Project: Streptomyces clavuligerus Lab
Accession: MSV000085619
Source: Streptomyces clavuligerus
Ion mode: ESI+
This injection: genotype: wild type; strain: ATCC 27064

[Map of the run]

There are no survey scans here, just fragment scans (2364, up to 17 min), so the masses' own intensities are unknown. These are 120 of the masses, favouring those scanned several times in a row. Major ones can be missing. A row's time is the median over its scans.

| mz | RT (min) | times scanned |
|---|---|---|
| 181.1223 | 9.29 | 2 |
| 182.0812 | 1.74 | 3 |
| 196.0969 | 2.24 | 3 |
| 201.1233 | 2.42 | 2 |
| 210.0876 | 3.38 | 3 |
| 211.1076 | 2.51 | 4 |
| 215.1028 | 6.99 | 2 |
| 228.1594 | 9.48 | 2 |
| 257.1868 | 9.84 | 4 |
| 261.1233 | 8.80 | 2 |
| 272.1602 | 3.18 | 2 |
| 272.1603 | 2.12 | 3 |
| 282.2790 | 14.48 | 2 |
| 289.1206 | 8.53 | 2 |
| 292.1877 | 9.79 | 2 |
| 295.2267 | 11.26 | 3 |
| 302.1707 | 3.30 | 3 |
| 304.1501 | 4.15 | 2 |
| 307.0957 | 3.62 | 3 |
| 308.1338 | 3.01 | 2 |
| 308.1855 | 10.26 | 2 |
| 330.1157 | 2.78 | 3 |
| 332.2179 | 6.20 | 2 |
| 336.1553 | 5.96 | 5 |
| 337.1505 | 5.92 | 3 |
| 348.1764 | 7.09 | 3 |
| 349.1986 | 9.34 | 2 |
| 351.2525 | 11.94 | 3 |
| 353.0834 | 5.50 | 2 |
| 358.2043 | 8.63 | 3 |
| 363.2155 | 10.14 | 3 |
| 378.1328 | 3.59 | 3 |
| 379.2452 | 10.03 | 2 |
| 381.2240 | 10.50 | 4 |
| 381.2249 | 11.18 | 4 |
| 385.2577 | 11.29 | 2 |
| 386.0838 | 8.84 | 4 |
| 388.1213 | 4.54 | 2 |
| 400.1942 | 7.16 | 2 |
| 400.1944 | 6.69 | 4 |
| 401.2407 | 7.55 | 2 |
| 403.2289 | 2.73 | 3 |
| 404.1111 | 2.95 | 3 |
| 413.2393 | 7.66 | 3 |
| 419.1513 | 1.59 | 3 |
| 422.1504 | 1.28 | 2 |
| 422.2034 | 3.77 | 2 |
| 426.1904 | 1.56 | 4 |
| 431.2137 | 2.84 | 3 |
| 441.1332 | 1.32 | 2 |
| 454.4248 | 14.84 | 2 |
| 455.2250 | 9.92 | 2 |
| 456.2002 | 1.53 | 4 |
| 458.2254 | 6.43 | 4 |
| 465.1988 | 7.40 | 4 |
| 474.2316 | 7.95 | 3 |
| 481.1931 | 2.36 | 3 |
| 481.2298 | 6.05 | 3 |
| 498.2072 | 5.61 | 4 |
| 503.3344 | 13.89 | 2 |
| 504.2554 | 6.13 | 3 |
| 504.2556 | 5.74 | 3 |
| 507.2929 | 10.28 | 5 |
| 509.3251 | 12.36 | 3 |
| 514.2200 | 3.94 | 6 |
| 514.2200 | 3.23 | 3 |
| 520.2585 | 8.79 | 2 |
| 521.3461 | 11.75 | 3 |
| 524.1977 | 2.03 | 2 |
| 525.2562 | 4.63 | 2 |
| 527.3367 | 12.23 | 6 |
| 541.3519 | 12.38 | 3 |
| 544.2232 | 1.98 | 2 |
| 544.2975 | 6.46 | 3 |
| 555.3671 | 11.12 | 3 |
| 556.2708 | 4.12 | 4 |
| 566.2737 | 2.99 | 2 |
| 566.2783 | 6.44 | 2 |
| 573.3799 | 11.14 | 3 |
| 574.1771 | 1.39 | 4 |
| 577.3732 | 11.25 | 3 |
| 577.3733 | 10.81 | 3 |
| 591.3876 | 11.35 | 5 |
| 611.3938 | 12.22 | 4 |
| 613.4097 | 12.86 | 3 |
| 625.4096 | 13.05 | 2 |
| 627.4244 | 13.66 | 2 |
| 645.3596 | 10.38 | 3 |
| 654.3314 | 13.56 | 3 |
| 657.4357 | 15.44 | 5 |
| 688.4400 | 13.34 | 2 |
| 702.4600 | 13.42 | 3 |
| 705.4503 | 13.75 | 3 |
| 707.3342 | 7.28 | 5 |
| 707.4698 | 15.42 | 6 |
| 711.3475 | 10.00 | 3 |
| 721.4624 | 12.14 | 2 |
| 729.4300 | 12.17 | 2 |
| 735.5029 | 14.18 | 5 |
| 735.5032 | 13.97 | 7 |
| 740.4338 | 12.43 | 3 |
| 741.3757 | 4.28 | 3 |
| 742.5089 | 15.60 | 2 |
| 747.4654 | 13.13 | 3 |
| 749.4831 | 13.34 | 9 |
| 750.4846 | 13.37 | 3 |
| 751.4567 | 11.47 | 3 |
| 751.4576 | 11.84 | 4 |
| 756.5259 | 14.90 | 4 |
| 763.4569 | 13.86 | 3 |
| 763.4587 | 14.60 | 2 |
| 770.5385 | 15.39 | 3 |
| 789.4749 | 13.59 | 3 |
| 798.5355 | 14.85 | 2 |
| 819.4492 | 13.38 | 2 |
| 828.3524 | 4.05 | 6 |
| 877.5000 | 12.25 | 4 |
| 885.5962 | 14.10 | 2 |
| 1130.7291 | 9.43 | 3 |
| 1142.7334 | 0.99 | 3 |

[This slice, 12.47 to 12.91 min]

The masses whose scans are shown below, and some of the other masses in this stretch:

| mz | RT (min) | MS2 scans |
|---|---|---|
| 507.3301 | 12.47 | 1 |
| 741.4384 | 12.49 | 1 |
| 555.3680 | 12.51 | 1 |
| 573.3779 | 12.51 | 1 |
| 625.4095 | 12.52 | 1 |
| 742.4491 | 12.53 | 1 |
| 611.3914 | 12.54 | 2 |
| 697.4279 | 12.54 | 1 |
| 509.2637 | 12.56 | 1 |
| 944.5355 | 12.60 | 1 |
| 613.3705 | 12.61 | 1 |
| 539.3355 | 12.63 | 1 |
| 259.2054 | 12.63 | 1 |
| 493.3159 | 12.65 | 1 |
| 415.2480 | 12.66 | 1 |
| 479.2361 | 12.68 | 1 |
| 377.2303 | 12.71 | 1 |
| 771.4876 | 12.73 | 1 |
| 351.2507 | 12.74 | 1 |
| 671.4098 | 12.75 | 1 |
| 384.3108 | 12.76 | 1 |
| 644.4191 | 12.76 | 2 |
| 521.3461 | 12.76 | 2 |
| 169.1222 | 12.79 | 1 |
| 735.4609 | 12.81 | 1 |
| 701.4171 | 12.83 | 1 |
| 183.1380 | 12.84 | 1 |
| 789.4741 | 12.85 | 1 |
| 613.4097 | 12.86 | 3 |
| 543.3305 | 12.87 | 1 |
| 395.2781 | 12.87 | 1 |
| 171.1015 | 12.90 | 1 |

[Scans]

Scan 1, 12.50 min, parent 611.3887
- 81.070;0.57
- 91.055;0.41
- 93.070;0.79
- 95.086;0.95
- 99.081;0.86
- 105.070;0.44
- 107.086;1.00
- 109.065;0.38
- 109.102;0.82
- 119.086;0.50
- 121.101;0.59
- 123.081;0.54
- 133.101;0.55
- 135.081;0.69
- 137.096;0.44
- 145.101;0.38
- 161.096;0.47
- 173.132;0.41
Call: Small ions: 173.132 C13H17+, 145.101 C11H13+, 137.096 C9H13O+, 135.081 C9H11O+, 133.101 C10H13+, 123.081 C8H11O+, 121.101 C9H13+, 119.086 C9H11+, 109.102 C8H13+, 109.065 C7H9O+, 107.086 C8H11+, 105.070 C8H9+, 99.081 C6H11O+, 95.086 C7H11+, 93.070 C7H9+, 91.055 C7H7+. Often a marker: 91.055 (benzyl or tropylium); isomers are possible. Ranked ion formulas (unconfirmed): C44H51O2+ 0.45. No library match.

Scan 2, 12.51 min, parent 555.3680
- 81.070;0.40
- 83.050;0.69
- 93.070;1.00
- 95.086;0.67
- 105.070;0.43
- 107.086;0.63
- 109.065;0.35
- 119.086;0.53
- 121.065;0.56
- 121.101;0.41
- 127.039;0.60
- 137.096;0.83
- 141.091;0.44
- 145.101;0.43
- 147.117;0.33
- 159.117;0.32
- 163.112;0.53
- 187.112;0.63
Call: Ion formula C34H51O6+; adduct and structure open.
Assigned peaks: 81.070 C6H9+; 83.050 C5H7O+; 93.070 C7H9+; 95.086 C7H11+; 105.070 C8H9+; 107.086 C8H11+; 109.065 C7H9O+; 119.086 C9H11+; 121.065 C8H9O+; 121.101 C9H13+; 127.039 C6H7O3+; 137.096 C9H13O+; 141.091 C8H13O2+; 145.101 C11H13+; 147.117 C11H15+; 159.117 C12H15+; 163.112 C11H15O+; 187.112 C13H15O+

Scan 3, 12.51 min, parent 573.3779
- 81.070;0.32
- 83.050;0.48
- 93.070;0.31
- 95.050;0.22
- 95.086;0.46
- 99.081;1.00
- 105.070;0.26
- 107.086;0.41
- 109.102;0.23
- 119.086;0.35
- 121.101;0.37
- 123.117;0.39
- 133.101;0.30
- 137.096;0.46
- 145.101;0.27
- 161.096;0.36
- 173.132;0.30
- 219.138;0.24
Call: Ion formula C34H53O7+; adduct and structure open.
Assigned peaks: 81.070 C6H9+; 83.050 C5H7O+; 93.070 C7H9+; 95.050 C6H7O+; 95.086 C7H11+; 99.081 C6H11O+; 105.070 C8H9+; 107.086 C8H11+; 109.102 C8H13+; 119.086 C9H11+; 121.101 C9H13+; 123.117 C9H15+; 133.101 C10H13+; 137.096 C9H13O+; 145.101 C11H13+; 161.096 C11H13O+; 173.132 C13H17+; 219.138 C14H19O2+
Possible structures for C34H52O7 [M+H]+ (probability): COC1C(C)CC2C(=O)OC3CC(CC=C(C)CC(C)C=CC=C4COC1C42O)OC1(CCC(C)C(C(C)C)O1)C3, p=0.10; something else, p=0.90

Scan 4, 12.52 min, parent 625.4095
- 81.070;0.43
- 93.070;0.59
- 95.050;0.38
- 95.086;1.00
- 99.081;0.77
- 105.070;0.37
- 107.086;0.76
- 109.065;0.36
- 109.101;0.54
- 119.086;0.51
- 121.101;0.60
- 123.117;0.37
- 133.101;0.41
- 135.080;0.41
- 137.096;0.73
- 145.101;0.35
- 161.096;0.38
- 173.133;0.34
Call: Ranked ion formulas (unconfirmed): C38H57O7+ 0.81. If right, neutral C38H56O7, [M+H]+. Assuming C38H57O7+: fragment formulas: 173.133 C13H17+, 161.096 C11H13O+, 145.101 C11H13+, 137.096 C9H13O+, 135.080 C9H11O+, 133.101 C10H13+, 123.117 C9H15+, 121.101 C9H13+, 119.086 C9H11+, 109.101 C8H13+, 109.065 C7H9O+, 107.086 C8H11+, 105.070 C8H9+, 99.081 C6H11O+, 95.086 C7H11+, 95.050 C6H7O+, 93.070 C7H9+, 81.070 C6H9+. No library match.

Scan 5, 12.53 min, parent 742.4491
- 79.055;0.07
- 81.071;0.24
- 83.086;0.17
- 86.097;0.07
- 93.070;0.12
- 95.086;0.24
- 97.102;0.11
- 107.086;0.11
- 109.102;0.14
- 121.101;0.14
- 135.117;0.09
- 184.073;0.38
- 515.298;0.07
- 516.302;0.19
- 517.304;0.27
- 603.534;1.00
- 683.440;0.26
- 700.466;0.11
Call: Small ions: 135.117 C10H15+, 121.101 C9H13+, 109.102 C8H13+, 107.086 C8H11+, 97.102 C7H13+, 95.086 C7H11+, 93.070 C7H9+, 83.086 C6H11+, 79.055 C6H7+. Formula: undetermined. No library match.

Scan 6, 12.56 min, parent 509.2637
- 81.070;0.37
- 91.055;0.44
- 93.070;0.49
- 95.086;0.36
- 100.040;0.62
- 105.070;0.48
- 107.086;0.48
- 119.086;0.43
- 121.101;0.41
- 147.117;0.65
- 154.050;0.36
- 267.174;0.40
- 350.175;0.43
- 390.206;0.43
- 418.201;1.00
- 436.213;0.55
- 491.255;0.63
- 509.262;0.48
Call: Likely formula C29H36N2O6 ([M+H]+, ion C29H37N2O6+).
Assigned peaks: 81.070 C6H9+; 91.055 C7H7+; 93.070 C7H9+; 95.086 C7H11+; 100.040 C4H6NO2+; 105.070 C8H9+; 107.086 C8H11+; 119.086 C9H11+; 121.101 C9H13+; 147.117 C11H15+; 154.050 C7H8NO3+; 267.174 C19H23O+; 350.175 C22H24NO3+; 390.206 C25H28NO3+; 418.201 C26H28NO4+ (loss of C3H9NO2); 436.213 C26H30NO5+ (loss of C3H7NO); 491.255 C29H35N2O5+ (loss of H2O); 509.262 C29H37N2O6+ (precursor)

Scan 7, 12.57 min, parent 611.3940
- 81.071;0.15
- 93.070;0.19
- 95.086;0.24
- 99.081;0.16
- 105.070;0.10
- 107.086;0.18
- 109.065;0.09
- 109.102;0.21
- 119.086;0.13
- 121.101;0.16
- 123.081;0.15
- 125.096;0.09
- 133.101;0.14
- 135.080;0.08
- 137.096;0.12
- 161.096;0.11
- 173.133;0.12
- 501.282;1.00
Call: Small ions: 173.133 C13H17+, 137.096 C9H13O+, 135.080 C9H11O+, 133.101 C10H13+, 125.096 C8H13O+, 123.081 C8H11O+, 121.101 C9H13+, 119.086 C9H11+, 109.102 C8H13+, 109.065 C7H9O+, 107.086 C8H11+, 105.070 C8H9+, 99.081 C6H11O+, 95.086 C7H11+, 93.070 C7H9+. Formula: undetermined. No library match.

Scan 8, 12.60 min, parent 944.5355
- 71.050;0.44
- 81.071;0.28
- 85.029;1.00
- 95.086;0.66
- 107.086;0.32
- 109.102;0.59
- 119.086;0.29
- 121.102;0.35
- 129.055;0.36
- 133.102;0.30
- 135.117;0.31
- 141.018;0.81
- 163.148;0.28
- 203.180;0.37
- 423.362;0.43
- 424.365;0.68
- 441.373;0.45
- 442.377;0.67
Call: Small ions: 163.148 C12H19+, 141.018 C6H5O4+, 135.117 C10H15+, 133.102 C10H13+, 129.055 C6H9O3+, 121.102 C9H13+, 119.086 C9H11+, 109.102 C8H13+, 107.086 C8H11+, 95.086 C7H11+, 85.029 C4H5O2+. Formula: undetermined. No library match.

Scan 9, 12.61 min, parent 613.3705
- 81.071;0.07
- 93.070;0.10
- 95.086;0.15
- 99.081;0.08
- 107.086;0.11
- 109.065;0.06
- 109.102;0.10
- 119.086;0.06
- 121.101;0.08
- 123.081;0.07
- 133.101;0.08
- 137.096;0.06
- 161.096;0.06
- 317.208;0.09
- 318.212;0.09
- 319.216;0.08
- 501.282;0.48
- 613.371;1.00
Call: Small ions: 137.096 C9H13O+, 133.101 C10H13+, 123.081 C8H11O+, 121.101 C9H13+, 119.086 C9H11+, 109.102 C8H13+, 109.065 C7H9O+, 107.086 C8H11+, 99.081 C6H11O+, 95.086 C7H11+, 93.070 C7H9+. Formula: undetermined. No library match.

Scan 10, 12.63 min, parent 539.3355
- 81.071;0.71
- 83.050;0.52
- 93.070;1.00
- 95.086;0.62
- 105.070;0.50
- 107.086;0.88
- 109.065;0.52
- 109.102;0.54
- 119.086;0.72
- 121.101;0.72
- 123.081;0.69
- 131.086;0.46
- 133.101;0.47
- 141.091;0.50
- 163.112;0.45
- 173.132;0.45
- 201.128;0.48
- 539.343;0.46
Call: Tentative composition C33H47O6+.
Assigned peaks: 81.071 C6H9+; 83.050 C5H7O+; 93.070 C7H9+; 95.086 C7H11+; 105.070 C8H9+; 107.086 C8H11+; 109.065 C7H9O+; 109.102 C8H13+; 119.086 C9H11+; 121.101 C9H13+; 123.081 C8H11O+; 131.086 C10H11+; 133.101 C10H13+; 141.091 C8H13O2+; 163.112 C11H15O+; 173.132 C13H17+; 201.128 C14H17O+; 539.343 C33H47O6+ (precursor)

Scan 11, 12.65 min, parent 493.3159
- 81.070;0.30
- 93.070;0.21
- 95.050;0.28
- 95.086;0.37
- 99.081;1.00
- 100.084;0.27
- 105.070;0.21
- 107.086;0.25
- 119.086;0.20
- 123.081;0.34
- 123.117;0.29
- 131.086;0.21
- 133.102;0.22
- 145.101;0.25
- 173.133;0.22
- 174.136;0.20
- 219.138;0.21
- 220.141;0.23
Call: Tentative composition C28H45O7+.
Assigned peaks: 81.070 C6H9+; 93.070 C7H9+; 95.050 C6H7O+; 95.086 C7H11+; 99.081 C6H11O+; 105.070 C8H9+; 107.086 C8H11+; 119.086 C9H11+; 123.081 C8H11O+; 123.117 C9H15+; 131.086 C10H11+; 133.102 C10H13+; 145.101 C11H13+; 173.133 C13H17+; 219.138 C14H19O2+

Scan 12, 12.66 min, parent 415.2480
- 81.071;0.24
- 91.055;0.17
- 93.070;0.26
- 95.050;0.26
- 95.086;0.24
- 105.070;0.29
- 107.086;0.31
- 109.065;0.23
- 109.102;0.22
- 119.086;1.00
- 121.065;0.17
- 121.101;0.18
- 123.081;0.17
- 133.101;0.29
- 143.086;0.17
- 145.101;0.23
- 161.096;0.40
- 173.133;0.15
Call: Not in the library, but it fragments like Atranone B (COC1=C(C(C)C)C2CC=C(C)C3OC(C)(O)C4C(=O)OC(=C(C)CCC2(C)OC1=O)C34) offset by -31.9898 = -O2. 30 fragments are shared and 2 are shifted. Formula C25H34O5, [M+H]+. The formula is firmer than the structure.
Assigned peaks: 81.071 C6H9+; 91.055 C7H7+; 93.070 C7H9+; 95.050 C6H7O+; 95.086 C7H11+; 105.070 C8H9+; 107.086 C8H11+; 109.065 C7H9O+; 109.102 C8H13+; 119.086 C9H11+; 121.065 C8H9O+; 121.101 C9H13+; 123.081 C8H11O+; 133.101 C10H13+; 143.086 C11H11+; 145.101 C11H13+; 161.096 C11H13O+

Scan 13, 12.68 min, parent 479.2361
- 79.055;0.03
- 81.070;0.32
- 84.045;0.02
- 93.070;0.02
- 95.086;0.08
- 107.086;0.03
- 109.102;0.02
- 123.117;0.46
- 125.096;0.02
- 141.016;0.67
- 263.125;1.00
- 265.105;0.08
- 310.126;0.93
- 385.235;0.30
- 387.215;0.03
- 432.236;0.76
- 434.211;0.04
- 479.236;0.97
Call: Likely formula C22H36N2O8 ([M+Na]+, ion C22H36N2NaO8+).
Assigned peaks: 81.070 C6H9+; 95.086 C7H11+; 123.117 C9H15+; 141.016 C4H6NaO4+; 263.125 C13H20NaO4+; 265.105 C12H18NaO5+; 310.126 C13H21NNaO6+; 385.235 C19H33N2O6+ (loss of C3H3NaO2); 479.236 C22H36N2NaO8+ (precursor)

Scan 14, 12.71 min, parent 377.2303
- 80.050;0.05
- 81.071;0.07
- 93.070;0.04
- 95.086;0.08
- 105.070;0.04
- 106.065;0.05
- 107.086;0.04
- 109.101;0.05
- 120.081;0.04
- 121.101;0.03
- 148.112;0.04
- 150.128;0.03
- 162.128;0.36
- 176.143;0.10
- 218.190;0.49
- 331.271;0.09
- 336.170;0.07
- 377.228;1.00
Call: Small ions: 162.128 C11H16N+, 150.128 C10H16N+, 148.112 C10H14N+, 121.101 C9H13+, 120.081 C8H10N+, 109.101 C8H13+, 107.086 C8H11+, 106.065 C7H8N+, 105.070 C8H9+, 93.070 C7H9+. Formula: undetermined. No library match.

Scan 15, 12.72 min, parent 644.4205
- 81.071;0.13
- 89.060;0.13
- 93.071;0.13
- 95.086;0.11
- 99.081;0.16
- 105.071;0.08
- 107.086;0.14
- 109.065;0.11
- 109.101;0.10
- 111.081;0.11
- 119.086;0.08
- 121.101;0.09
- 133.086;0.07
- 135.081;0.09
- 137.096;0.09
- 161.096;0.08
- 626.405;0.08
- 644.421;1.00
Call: Small ions: 161.096 C11H13O+, 137.096 C9H13O+, 135.081 C9H11O+, 133.086 C6H13O3+, 121.101 C9H13+, 119.086 C9H11+, 111.081 C7H11O+, 109.101 C8H13+, 109.065 C7H9O+, 107.086 C8H11+, 99.081 C6H11O+, 95.086 C7H11+, 89.060 C4H9O2+. Often a marker: 133.086 (polyethylene glycol unit), 89.060 (polyethylene glycol unit); isomers are possible. Formula: undetermined. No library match.

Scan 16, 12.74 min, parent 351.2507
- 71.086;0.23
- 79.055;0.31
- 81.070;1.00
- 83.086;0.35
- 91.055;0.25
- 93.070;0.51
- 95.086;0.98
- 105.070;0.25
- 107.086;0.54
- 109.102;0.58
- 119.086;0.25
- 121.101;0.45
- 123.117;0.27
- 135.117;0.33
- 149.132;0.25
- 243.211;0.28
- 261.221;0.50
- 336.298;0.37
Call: Tentative composition C21H35O4+.
Assigned peaks: 71.086 C5H11+; 79.055 C6H7+; 81.070 C6H9+; 83.086 C6H11+; 91.055 C7H7+; 93.070 C7H9+; 95.086 C7H11+; 105.070 C8H9+; 107.086 C8H11+; 109.102 C8H13+; 119.086 C9H11+; 121.101 C9H13+; 123.117 C9H15+; 135.117 C10H15+; 149.132 C11H17+; 243.211 C18H27+; 261.221 C18H29O+ (loss of C3H6O3)

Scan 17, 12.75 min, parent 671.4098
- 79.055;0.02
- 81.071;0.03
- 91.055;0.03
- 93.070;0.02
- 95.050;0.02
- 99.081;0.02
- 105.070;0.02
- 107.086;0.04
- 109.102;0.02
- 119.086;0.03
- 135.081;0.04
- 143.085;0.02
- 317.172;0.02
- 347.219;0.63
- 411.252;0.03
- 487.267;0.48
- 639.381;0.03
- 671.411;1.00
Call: Small ions: 135.081 C9H11O+, 119.086 C9H11+, 107.086 C8H11+. Formula: undetermined. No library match.

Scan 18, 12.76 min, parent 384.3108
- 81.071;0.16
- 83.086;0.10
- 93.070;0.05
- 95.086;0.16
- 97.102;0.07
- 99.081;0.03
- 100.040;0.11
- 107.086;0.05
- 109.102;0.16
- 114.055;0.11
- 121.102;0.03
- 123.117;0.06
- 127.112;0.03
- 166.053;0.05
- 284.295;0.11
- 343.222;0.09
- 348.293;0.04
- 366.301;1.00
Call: Ion formula C22H42NO4+; adduct and structure open.
Assigned peaks: 81.071 C6H9+; 83.086 C6H11+; 93.070 C7H9+; 95.086 C7H11+; 97.102 C7H13+; 100.040 C4H6NO2+; 107.086 C8H11+; 109.102 C8H13+; 114.055 C5H8NO2+; 123.117 C9H15+; 284.295 C18H38NO+; 366.301 C22H40NO3+ (loss of H2O)

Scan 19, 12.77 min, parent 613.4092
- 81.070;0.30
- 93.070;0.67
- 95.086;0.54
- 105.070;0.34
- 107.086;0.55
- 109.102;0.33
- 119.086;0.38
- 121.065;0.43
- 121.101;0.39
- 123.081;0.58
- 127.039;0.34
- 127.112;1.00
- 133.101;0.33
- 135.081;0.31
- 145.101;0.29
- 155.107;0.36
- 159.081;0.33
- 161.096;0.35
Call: Likely formula C37H56O7 ([M+H]+, ion C37H57O7+).
Assigned peaks: 81.070 C6H9+; 93.070 C7H9+; 95.086 C7H11+; 105.070 C8H9+; 107.086 C8H11+; 109.102 C8H13+; 119.086 C9H11+; 121.065 C8H9O+; 121.101 C9H13+; 123.081 C8H11O+; 127.039 C6H7O3+; 127.112 C8H15O+; 133.101 C10H13+; 135.081 C9H11O+; 145.101 C11H13+; 155.107 C9H15O2+; 159.081 C11H11O+; 161.096 C11H13O+

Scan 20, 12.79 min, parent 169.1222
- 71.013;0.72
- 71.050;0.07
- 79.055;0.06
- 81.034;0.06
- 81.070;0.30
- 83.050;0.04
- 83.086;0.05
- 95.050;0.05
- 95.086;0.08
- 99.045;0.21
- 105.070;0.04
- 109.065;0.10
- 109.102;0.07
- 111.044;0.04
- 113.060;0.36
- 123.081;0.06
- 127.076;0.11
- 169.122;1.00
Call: Likely formula C10H16O2 ([M+H]+, ion C10H17O2+).
Assigned peaks: 71.013 C3H3O2+ (loss of C7H14); 71.050 C4H7O+ (loss of C6H10O); 79.055 C6H7+ (loss of C4H10O2); 81.034 C5H5O+ (loss of C5H12O); 81.070 C6H9+ (loss of C4H8O2); 83.050 C5H7O+ (loss of C5H10O); 83.086 C6H11+ (loss of C4H6O2); 95.050 C6H7O+ (loss of C4H10O); 95.086 C7H11+ (loss of C3H6O2); 99.045 C5H7O2+ (loss of C5H10); 105.070 C8H9+; 109.065 C7H9O+ (loss of C3H8O); 109.102 C8H13+ (loss of C2H4O2); 111.044 C6H7O2+ (loss of C4H10); 113.060 C6H9O2+ (loss of C4H8); 123.081 C8H11O+ (loss of C2H6O); 127.076 C7H11O2+ (loss of C3H6); 169.122 C10H17O2+ (precursor)

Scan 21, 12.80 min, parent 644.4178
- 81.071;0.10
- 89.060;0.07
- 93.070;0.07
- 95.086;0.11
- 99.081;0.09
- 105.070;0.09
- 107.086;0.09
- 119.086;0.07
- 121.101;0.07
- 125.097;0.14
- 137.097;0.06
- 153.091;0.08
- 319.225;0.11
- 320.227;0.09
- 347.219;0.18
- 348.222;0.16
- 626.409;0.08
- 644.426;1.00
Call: Precursor loses H2O to 626.409. Small ions: 153.091 C9H13O2+, 125.097 C8H13O+, 121.101 C9H13+, 119.086 C9H11+, 107.086 C8H11+, 105.070 C8H9+, 99.081 C6H11O+, 95.086 C7H11+, 93.070 C7H9+. Formula: undetermined. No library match.

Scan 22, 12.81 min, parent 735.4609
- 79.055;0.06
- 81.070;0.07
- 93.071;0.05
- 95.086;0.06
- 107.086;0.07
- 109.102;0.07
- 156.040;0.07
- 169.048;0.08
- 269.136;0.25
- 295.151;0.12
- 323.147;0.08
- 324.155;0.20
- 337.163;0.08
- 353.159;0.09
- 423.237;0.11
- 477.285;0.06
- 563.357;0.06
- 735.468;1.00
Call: Small ions: 107.086 C8H11+. Formula: undetermined. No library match.

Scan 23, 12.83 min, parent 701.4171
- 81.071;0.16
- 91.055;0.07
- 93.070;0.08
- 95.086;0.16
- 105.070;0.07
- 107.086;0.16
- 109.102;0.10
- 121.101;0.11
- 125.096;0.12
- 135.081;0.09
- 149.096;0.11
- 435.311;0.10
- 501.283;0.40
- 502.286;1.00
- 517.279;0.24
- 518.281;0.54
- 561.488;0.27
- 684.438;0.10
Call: Small ions: 149.096 C10H13O+, 135.081 C9H11O+, 125.096 C8H13O+, 121.101 C9H13+, 109.102 C8H13+, 107.086 C8H11+, 105.070 C8H9+, 95.086 C7H11+, 93.070 C7H9+. Formula: undetermined. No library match.

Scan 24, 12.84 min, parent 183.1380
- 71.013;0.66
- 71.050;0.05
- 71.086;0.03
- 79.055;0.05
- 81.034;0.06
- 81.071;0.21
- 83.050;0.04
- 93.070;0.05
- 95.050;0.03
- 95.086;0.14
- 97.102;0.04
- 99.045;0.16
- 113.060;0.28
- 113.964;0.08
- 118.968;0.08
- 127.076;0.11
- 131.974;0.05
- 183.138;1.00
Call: Likely formula C11H18O2 ([M+H]+, ion C11H19O2+).
Assigned peaks: 71.013 C3H3O2+; 71.050 C4H7O+; 71.086 C5H11+; 79.055 C6H7+; 81.034 C5H5O+; 81.071 C6H9+; 83.050 C5H7O+; 93.070 C7H9+ (loss of C4H10O2); 95.050 C6H7O+ (loss of C5H12O); 95.086 C7H11+ (loss of C4H8O2); 97.102 C7H13+ (loss of C4H6O2); 99.045 C5H7O2+ (loss of C6H12); 113.060 C6H9O2+ (loss of C5H10); 127.076 C7H11O2+ (loss of C4H8); 183.138 C11H19O2+ (precursor)
Possible structures for C11H18O2 [M+H]+ (probability): 2-hexyl-2,3-dihydropyran-4-one, CCCCCCC1CC(=O)C=CO1, p=0.14; something else, p=0.86

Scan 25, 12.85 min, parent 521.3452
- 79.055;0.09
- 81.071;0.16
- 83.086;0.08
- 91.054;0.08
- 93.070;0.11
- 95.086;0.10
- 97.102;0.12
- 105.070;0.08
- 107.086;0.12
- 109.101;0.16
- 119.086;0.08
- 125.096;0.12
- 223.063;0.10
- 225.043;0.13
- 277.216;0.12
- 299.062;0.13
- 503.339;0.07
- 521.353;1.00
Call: Small ions: 125.096 C8H13O+, 119.086 C9H11+, 109.101 C8H13+, 107.086 C8H11+, 105.070 C8H9+, 97.102 C7H13+, 95.086 C7H11+, 93.070 C7H9+, 91.054 C7H7+, 83.086 C6H11+. Often a marker: 91.054 (benzyl or tropylium); isomers are possible. Formula: undetermined. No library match.

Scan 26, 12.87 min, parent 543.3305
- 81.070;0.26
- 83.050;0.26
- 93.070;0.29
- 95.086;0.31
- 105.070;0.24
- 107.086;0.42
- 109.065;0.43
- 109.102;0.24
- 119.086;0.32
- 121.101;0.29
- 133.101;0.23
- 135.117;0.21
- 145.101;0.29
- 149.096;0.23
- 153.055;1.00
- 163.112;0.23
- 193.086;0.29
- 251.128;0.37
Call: Ion formula C32H47O7+; adduct and structure open.
Assigned peaks: 81.070 C6H9+; 83.050 C5H7O+; 93.070 C7H9+; 95.086 C7H11+; 105.070 C8H9+; 107.086 C8H11+; 109.065 C7H9O+; 109.102 C8H13+; 119.086 C9H11+; 121.101 C9H13+; 133.101 C10H13+; 135.117 C10H15+; 145.101 C11H13+; 149.096 C10H13O+; 153.055 C8H9O3+; 163.112 C11H15O+; 193.086 C11H13O3+; 251.128 C14H19O4+

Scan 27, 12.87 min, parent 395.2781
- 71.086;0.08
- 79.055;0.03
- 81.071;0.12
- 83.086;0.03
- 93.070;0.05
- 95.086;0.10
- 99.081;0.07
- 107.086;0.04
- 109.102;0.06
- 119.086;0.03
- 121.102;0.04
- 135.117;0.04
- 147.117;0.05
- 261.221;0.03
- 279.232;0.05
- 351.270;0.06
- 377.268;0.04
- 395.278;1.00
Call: Ion formula C23H39O5+; adduct and structure open.
Assigned peaks: 71.086 C5H11+; 79.055 C6H7+; 81.071 C6H9+; 83.086 C6H11+; 93.070 C7H9+; 95.086 C7H11+; 99.081 C6H11O+; 107.086 C8H11+; 109.102 C8H13+; 119.086 C9H11+; 121.102 C9H13+; 135.117 C10H15+; 147.117 C11H15+; 261.221 C18H29O+; 279.232 C18H31O2+; 377.268 C23H37O4+ (loss of H2O); 395.278 C23H39O5+ (precursor)

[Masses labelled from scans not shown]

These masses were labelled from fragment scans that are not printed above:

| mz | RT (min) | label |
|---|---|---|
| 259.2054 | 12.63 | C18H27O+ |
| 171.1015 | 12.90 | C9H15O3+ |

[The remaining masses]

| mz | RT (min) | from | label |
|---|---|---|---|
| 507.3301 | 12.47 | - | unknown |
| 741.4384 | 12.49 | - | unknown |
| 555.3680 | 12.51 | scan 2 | C34H51O6+ |
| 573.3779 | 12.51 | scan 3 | C34H53O7+ |
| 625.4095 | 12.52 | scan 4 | unknown |
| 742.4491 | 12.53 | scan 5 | unknown |
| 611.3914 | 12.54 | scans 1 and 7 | unknown |
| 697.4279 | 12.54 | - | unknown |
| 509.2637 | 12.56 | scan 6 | probably C29H36N2O6 [M+H]+ |
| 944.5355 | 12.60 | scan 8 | unknown |
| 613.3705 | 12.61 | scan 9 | unknown |
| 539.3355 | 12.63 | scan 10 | tentatively C33H47O6+ |
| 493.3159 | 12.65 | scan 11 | tentatively C28H45O7+ |
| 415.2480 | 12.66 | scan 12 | probably C25H34O5 [M+H]+ |
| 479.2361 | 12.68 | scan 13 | probably C22H36N2O8 [M+Na]+ |
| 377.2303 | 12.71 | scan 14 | unknown |
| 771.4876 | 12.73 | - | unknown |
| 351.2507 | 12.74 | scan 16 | tentatively C21H35O4+ |
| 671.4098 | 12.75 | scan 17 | unknown |
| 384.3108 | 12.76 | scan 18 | C22H42NO4+ |
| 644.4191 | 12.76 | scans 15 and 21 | unknown |
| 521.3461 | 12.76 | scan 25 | unknown |
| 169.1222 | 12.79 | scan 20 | probably C10H16O2 [M+H]+ |
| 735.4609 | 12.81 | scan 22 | unknown |
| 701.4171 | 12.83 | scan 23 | unknown |
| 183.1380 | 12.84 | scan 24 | probably C11H18O2 [M+H]+ |
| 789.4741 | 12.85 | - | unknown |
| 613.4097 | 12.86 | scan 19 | probably C37H56O7 [M+H]+ |
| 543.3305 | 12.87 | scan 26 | C32H47O7+ |
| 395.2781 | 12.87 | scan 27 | C23H39O5+ |